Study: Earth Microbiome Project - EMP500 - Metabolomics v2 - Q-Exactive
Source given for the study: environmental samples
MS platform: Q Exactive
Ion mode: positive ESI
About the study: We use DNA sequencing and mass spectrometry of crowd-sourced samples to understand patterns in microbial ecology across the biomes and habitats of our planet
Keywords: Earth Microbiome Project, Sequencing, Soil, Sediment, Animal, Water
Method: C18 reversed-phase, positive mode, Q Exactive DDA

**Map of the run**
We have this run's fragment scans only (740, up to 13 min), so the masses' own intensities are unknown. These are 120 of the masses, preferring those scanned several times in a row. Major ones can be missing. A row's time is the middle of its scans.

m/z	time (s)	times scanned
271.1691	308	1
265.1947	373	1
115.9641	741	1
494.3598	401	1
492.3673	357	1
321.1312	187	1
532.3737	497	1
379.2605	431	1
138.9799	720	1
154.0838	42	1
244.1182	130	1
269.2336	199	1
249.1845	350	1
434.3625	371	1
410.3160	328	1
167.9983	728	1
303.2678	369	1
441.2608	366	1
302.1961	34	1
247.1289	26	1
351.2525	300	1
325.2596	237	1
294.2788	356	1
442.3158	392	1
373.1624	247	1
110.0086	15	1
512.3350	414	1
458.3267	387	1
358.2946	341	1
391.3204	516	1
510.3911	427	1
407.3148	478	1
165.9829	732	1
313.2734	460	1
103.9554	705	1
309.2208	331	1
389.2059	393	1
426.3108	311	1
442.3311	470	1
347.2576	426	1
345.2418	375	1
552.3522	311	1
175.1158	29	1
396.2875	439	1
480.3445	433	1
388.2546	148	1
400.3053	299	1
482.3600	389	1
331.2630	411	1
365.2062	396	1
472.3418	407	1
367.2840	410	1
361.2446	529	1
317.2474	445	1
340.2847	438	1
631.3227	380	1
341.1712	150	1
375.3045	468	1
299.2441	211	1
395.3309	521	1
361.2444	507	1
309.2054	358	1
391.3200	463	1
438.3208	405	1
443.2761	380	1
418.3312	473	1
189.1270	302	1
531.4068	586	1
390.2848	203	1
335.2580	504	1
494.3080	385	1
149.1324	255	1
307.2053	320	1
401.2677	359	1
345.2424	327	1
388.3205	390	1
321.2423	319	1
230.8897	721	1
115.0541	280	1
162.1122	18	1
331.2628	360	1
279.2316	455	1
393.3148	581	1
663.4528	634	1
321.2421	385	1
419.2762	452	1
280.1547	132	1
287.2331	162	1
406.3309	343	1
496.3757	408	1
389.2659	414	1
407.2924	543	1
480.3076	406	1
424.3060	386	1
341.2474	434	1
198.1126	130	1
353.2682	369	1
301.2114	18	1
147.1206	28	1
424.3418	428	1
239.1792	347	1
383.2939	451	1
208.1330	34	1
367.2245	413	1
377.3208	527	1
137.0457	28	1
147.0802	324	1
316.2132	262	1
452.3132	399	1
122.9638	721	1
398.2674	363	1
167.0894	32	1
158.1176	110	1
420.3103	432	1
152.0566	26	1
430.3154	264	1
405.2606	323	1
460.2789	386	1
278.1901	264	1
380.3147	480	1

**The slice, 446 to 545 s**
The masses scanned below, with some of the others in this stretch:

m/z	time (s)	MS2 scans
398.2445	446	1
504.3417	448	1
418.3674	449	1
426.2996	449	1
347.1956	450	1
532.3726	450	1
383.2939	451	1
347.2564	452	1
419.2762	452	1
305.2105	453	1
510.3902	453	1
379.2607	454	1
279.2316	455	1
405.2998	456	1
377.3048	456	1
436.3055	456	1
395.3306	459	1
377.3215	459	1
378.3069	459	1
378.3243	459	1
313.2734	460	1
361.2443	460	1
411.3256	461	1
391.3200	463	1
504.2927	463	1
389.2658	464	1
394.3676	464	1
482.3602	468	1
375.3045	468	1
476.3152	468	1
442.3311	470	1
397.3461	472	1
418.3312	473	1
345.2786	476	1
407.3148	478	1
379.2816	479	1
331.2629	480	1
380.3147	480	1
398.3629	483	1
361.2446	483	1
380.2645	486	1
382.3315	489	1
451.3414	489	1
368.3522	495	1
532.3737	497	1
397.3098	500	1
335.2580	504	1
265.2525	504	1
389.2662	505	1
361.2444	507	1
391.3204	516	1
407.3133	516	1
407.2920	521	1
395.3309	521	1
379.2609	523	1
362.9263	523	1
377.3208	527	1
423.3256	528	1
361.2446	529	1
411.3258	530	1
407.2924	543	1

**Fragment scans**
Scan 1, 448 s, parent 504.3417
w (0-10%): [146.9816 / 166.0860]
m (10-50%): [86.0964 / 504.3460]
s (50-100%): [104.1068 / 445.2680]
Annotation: Tentatively the lipid LPC O-16:0 (C24H52NO6P, [M+Na]+).
Peaks:
  86.0964 = C5H12N+
  104.1068 = C5H14NO+
  146.9816 = C2H5NaO4P+
  166.0860 = C9H12NO2+
  445.2680 = C21H43NaO6P+ (loss of C3H9N)
  504.3460 = C24H52NNaO6P+ precursor

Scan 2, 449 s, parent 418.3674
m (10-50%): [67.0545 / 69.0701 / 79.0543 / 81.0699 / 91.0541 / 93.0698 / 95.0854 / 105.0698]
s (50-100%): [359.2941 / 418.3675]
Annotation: The ion is C27H48NO2+. Class: Organonitrogen compounds.
Peaks:
  67.0545 = C5H7+
  69.0701 = C5H9+
  79.0543 = C6H7+
  81.0699 = C6H9+
  91.0541 = C7H7+
  93.0698 = C7H9+
  95.0854 = C7H11+
  105.0698 = C8H9+
  359.2941 = C24H39O2+ (loss of C3H9N)
  418.3675 = C27H48NO2+ precursor

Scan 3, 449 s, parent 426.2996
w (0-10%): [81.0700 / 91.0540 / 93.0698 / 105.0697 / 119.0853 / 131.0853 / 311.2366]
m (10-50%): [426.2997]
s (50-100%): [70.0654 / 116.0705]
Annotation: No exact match. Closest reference: FA 22:6 amide of leucine ([M+H]+ 442.3316), shifted by -16.0313 (-CH4). (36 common, 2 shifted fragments) Ion C27H40NO3+, neutral C27H39NO3. Treat the relationship as a lead only.
Peaks:
  70.0654 = C4H8N+
  81.0700 = C6H9+
  91.0540 = C7H7+
  93.0698 = C7H9+
  105.0697 = C8H9+
  116.0705 = C5H10NO2+
  119.0853 = C9H11+
  131.0853 = C10H11+
  426.2997 = C27H40NO3+ precursor

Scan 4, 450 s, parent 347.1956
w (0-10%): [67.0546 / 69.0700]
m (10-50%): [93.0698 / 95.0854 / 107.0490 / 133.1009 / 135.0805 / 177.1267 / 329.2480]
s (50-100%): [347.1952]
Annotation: By mass alone: 135.0805 C9H11O+, 133.1009 C10H13+, 107.0490 C7H7O+, 95.0854 C7H11+, 93.0698 C7H9+, 69.0700 C5H9+, 67.0546 C5H7+.

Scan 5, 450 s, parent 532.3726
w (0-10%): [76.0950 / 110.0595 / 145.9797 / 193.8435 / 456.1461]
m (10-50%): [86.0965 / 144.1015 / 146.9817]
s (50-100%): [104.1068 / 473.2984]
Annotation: Likely the lipid LPC O-18:0 (C26H56NO6P, [M+Na]+).
Peaks:
  86.0965 = C5H12N+
  104.1068 = C5H14NO+
  110.0595 = C6H8NO+
  144.1015 = C7H14NO2+
  146.9817 = C2H5NaO4P+
  473.2984 = C23H47NaO6P+ (loss of C3H9N)

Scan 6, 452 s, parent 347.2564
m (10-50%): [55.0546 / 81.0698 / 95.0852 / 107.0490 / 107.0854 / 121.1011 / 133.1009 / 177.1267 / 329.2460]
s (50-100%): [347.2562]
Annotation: Tentative composition C22H35O3+. This scan alone may not settle the call.
Peaks:
  55.0546 = C4H7+
  81.0698 = C6H9+
  95.0852 = C7H11+
  107.0490 = C7H7O+
  107.0854 = C8H11+
  121.1011 = C9H13+
  133.1009 = C10H13+
  177.1267 = C12H17O+
  347.2562 = C22H35O3+ precursor

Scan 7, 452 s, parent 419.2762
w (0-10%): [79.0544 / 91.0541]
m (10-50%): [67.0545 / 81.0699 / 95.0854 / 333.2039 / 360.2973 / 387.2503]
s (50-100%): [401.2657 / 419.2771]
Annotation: Tentative composition C23H40NaO5+.
Peaks:
  67.0545 = C5H7+
  79.0544 = C6H7+
  81.0699 = C6H9+
  91.0541 = C7H7+
  95.0854 = C7H11+
  333.2039 = C18H30NaO4+ (loss of C5H10O)
  387.2503 = C22H36NaO4+ (loss of CH4O)
  401.2657 = C23H38NaO4+ (loss of H2O)
  419.2771 = C23H40NaO5+ precursor

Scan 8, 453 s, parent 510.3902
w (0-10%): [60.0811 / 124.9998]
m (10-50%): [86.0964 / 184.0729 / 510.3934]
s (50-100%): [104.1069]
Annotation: Elutes with scan 5, and the two masses fit one molecule, C26H56NO6P, as [M+Na]+ there and [M+H]+ here. Lipid LPC O-18:0 (C26H56NO6P, [M+H]+), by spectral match. Belongs to ether lysophosphatidylcholine.
Peaks:
  60.0811 = C3H10N+
  86.0964 = C5H12N+
  104.1069 = C5H14NO+
  124.9998 = C2H6O4P+
  184.0729 = C5H15NO4P+
  510.3934 = C26H57NO6P+ precursor

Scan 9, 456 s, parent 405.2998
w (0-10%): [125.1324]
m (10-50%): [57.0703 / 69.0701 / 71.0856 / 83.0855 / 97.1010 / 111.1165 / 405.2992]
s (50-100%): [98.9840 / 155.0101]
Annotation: The ion is C25H41O4+. This scan alone may not settle the call.

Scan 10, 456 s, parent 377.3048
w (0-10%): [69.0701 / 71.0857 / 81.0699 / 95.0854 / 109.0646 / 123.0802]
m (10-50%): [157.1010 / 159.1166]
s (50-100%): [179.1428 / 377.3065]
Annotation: Tentative composition C24H41O3+.
Peaks:
  69.0701 = C5H9+
  71.0857 = C5H11+
  81.0699 = C6H9+
  95.0854 = C7H11+
  109.0646 = C7H9O+
  123.0802 = C8H11O+
  157.1010 = C12H13+
  159.1166 = C12H15+
  179.1428 = C12H19O+
  377.3065 = C24H41O3+ precursor

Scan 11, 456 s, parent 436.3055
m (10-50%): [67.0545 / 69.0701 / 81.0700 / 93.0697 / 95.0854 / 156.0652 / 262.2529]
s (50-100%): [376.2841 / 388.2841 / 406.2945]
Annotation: The ion is C25H42NO5+.
Peaks:
  67.0545 = C5H7+
  69.0701 = C5H9+
  81.0700 = C6H9+
  93.0697 = C7H9+
  95.0854 = C7H11+
  156.0652 = C7H10NO3+
  262.2529 = C18H32N+
  376.2841 = C23H38NO3+ (loss of C2H4O2)
  388.2841 = C24H38NO3+ (loss of CH4O2)
  406.2945 = C24H40NO4+ (loss of CH2O)

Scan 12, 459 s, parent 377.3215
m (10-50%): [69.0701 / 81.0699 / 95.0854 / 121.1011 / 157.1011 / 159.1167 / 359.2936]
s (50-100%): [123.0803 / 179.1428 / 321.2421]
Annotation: By mass alone: 159.1167 C12H15+, 157.1011 C12H13+, 123.0803 C8H11O+, 121.1011 C9H13+, 95.0854 C7H11+, 81.0699 C6H9+, 69.0701 C5H9+.

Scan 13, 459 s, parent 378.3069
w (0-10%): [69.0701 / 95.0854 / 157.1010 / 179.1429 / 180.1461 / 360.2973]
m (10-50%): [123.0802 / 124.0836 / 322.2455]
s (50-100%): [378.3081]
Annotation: Precursor loses H2O to 360.2973, C4H8 to 322.2455. By mass alone: 157.1010 C12H13+, 123.0802 C8H11O+, 95.0854 C7H11+, 69.0701 C5H9+.

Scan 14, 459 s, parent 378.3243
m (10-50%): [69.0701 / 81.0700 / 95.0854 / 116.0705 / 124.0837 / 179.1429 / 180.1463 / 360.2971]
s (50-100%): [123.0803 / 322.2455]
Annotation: By mass alone: 123.0803 C8H11O+, 116.0705 C5H10NO2+, 95.0854 C7H11+, 81.0700 C6H9+, 69.0701 C5H9+.

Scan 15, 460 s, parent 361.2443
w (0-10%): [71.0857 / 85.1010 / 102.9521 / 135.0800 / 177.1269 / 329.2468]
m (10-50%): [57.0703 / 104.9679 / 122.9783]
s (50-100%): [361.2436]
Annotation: By mass alone: 135.0800 C9H11O+, 85.1010 C6H13+, 71.0857 C5H11+.

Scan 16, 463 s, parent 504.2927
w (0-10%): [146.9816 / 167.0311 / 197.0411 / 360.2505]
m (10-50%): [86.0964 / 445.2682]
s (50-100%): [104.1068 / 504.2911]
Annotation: By mass alone: 104.1068 C5H14NO+, 86.0964 C5H12N+. Possible markers: 104.1068 (choline), 86.0964 (leucine or isoleucine immonium).

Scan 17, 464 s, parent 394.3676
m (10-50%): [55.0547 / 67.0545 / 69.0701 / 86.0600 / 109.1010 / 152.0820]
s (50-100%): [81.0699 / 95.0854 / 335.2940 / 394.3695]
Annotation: Ion C25H48NO2+, likely [M]+ of C25H48NO2; structure open.
Peaks:
  55.0547 = C4H7+
  67.0545 = C5H7+
  69.0701 = C5H9+
  81.0699 = C6H9+
  86.0600 = C4H8NO+
  95.0854 = C7H11+
  109.1010 = C8H13+
  335.2940 = C22H39O2+ (loss of C3H9N)
  394.3695 = C25H48NO2+ precursor

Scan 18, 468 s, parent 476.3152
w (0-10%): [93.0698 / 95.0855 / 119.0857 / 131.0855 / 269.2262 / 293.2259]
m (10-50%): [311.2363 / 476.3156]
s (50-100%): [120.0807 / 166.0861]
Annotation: Level 3: C31H41NO3 | [M+H]+ | FA 22:6 amide of phenylalanine or isomer. Belongs to N-acyl amide.
Peaks:
  93.0698 = C7H9+
  95.0855 = C7H11+
  119.0857 = C9H11+
  120.0807 = C8H10N+
  131.0855 = C10H11+
  166.0861 = C9H12NO2+
  293.2259 = C22H29+
  311.2363 = C22H31O+
  476.3156 = C31H42NO3+ precursor

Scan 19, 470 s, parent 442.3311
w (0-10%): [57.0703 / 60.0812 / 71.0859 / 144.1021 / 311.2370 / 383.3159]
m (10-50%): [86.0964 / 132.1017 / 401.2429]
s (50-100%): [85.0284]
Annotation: Tentative composition C28H44NO3+.
Peaks:
  57.0703 = C4H9+
  60.0812 = C3H10N+
  71.0859 = C5H11+
  85.0284 = C4H5O2+
  86.0964 = C5H12N+
  132.1017 = C6H14NO2+
  144.1021 = C7H14NO2+
  311.2370 = C22H31O+

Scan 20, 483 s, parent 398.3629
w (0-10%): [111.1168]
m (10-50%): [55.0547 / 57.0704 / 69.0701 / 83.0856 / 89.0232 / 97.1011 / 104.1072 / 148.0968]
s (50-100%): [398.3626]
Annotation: Ion C24H48NO3+, likely [M]+ of C24H48NO3; structure open. Class: Organonitrogen compounds.
Possible structures for C24H48NO3 [M]+ (probability):
  CCCCCCCCC=CCCCCCCCCOC(=O)OCC[N+](C)(C)C (in silico), p=0.20
  other, p=0.80
Peaks:
  55.0547 = C4H7+
  57.0704 = C4H9+
  69.0701 = C5H9+
  83.0856 = C6H11+
  89.0232 = C3H5O3+
  97.1011 = C7H13+
  104.1072 = C5H14NO+
  111.1168 = C8H15+
  148.0968 = C6H14NO3+
  398.3626 = C24H48NO3+ precursor

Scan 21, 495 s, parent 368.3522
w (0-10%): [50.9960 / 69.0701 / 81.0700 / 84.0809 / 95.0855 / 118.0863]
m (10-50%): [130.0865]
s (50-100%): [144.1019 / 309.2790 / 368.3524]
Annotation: The ion is C23H46NO2+. Class: Organonitrogen compounds.
Peaks:
  69.0701 = C5H9+
  81.0700 = C6H9+
  84.0809 = C5H10N+
  95.0855 = C7H11+
  118.0863 = C5H12NO2+
  130.0865 = C6H12NO2+
  144.1019 = C7H14NO2+
  309.2790 = C20H37O2+ (loss of C3H9N)
  368.3524 = C23H46NO2+ precursor

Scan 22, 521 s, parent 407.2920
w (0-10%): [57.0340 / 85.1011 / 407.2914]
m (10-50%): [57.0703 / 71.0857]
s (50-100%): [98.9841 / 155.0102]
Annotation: Ion C21H44O5P+, likely [M+H]+ of C21H43O5P; structure open.
Possible structures for C21H43O5P [M+H]+ (probability):
  CCCCCCCCCCCCCCCCCCOCC1COP(=O)(O)O1, p=0.25
  CCCCCCCCCCCCCCCCCCOP1(=O)OCC(CO)O1 (in silico), p=0.05
  other, p=0.70
Peaks:
  57.0340 = C3H5O+
  57.0703 = C4H9+
  71.0857 = C5H11+
  85.1011 = C6H13+
  98.9841 = H4O4P+
  155.0102 = C3H8O5P+
  407.2914 = C21H44O5P+ precursor

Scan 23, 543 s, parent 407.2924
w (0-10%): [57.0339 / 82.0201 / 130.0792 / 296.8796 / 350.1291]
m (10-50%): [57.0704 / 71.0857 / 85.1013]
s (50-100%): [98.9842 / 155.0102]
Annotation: Ion C21H44O5P+, likely [M+H]+ of C21H43O5P; structure open. Class: Organic phosphoric acids and derivatives.
Possible structures for C21H43O5P [M+H]+ (probability):
  CCCCCCCCCCCCCCCCCCOCC1COP(=O)(O)O1, p=0.25
  CCCCCCCCCCCCCCCCCCOP1(=O)OCC(CO)O1 (in silico), p=0.05
  other, p=0.70
Peaks:
  57.0339 = C3H5O+
  57.0704 = C4H9+
  71.0857 = C5H11+
  85.1013 = C6H13+
  98.9842 = H4O4P+
  155.0102 = C3H8O5P+

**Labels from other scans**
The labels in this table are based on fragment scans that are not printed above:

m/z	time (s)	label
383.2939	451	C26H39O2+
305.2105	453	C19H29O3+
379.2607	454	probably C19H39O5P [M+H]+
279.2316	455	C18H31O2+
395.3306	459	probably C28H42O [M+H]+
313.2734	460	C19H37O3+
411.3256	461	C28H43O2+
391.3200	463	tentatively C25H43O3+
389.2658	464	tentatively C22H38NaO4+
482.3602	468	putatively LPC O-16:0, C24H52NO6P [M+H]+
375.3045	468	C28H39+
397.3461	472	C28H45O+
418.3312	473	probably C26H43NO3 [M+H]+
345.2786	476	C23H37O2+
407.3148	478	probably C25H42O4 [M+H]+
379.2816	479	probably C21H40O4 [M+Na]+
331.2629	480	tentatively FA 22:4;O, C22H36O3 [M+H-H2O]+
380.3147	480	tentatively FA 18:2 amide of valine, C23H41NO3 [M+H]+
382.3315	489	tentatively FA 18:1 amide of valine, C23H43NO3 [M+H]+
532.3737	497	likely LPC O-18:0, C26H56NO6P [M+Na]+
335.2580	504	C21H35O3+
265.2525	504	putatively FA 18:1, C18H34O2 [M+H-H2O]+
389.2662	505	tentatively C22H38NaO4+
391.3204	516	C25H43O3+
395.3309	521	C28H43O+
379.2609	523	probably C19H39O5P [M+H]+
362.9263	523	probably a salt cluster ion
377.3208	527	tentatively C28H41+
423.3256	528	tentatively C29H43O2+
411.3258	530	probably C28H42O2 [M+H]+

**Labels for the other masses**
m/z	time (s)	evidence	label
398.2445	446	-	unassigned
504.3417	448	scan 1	tentatively LPC O-16:0, C24H52NO6P [M+Na]+
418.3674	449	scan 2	C27H48NO2+
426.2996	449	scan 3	probably C27H39NO3 [M+H]+
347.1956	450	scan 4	unassigned
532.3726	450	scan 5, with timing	probably [M+Na]+ of the molecule that gives 510.3902 (putatively LPC O-18:0)
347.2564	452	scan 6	tentatively C22H35O3+
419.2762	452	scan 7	tentatively C23H40NaO5+
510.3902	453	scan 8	putatively LPC O-18:0, C26H56NO6P [M+H]+
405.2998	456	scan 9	probably C25H41O4+
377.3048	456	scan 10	tentatively C24H41O3+
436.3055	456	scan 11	C25H42NO5+
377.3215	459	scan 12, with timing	probably [M+H-H2O]+ of the molecule that gives 395.3306 (C28H42O)
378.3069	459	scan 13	unassigned
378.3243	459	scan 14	unassigned
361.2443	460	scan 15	unassigned
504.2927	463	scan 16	unassigned
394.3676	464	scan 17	probably C25H48NO2 [M]+
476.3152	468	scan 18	tentatively FA 22:6 amide of phenylalanine or an isomer, C31H41NO3 [M+H]+
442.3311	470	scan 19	tentatively C28H44NO3+
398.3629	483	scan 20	probably C24H48NO3 [M]+
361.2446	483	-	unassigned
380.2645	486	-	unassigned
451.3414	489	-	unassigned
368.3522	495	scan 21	C23H46NO2+
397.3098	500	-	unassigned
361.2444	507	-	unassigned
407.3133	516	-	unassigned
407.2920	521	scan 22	probably C21H43O5P [M+H]+
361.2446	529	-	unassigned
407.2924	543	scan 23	probably C21H43O5P [M+H]+

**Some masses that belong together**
- At 453 s, 2 masses probably come from one molecule, putatively LPC O-18:0 (C26H56NO6P): 510.3902 [M+H]+ and 532.3726 [M+Na]+.
- At 459 s, 2 masses probably come from one molecule, C28H42O: 395.3306 [M+H]+ and 377.3215 [M+H-H2O]+.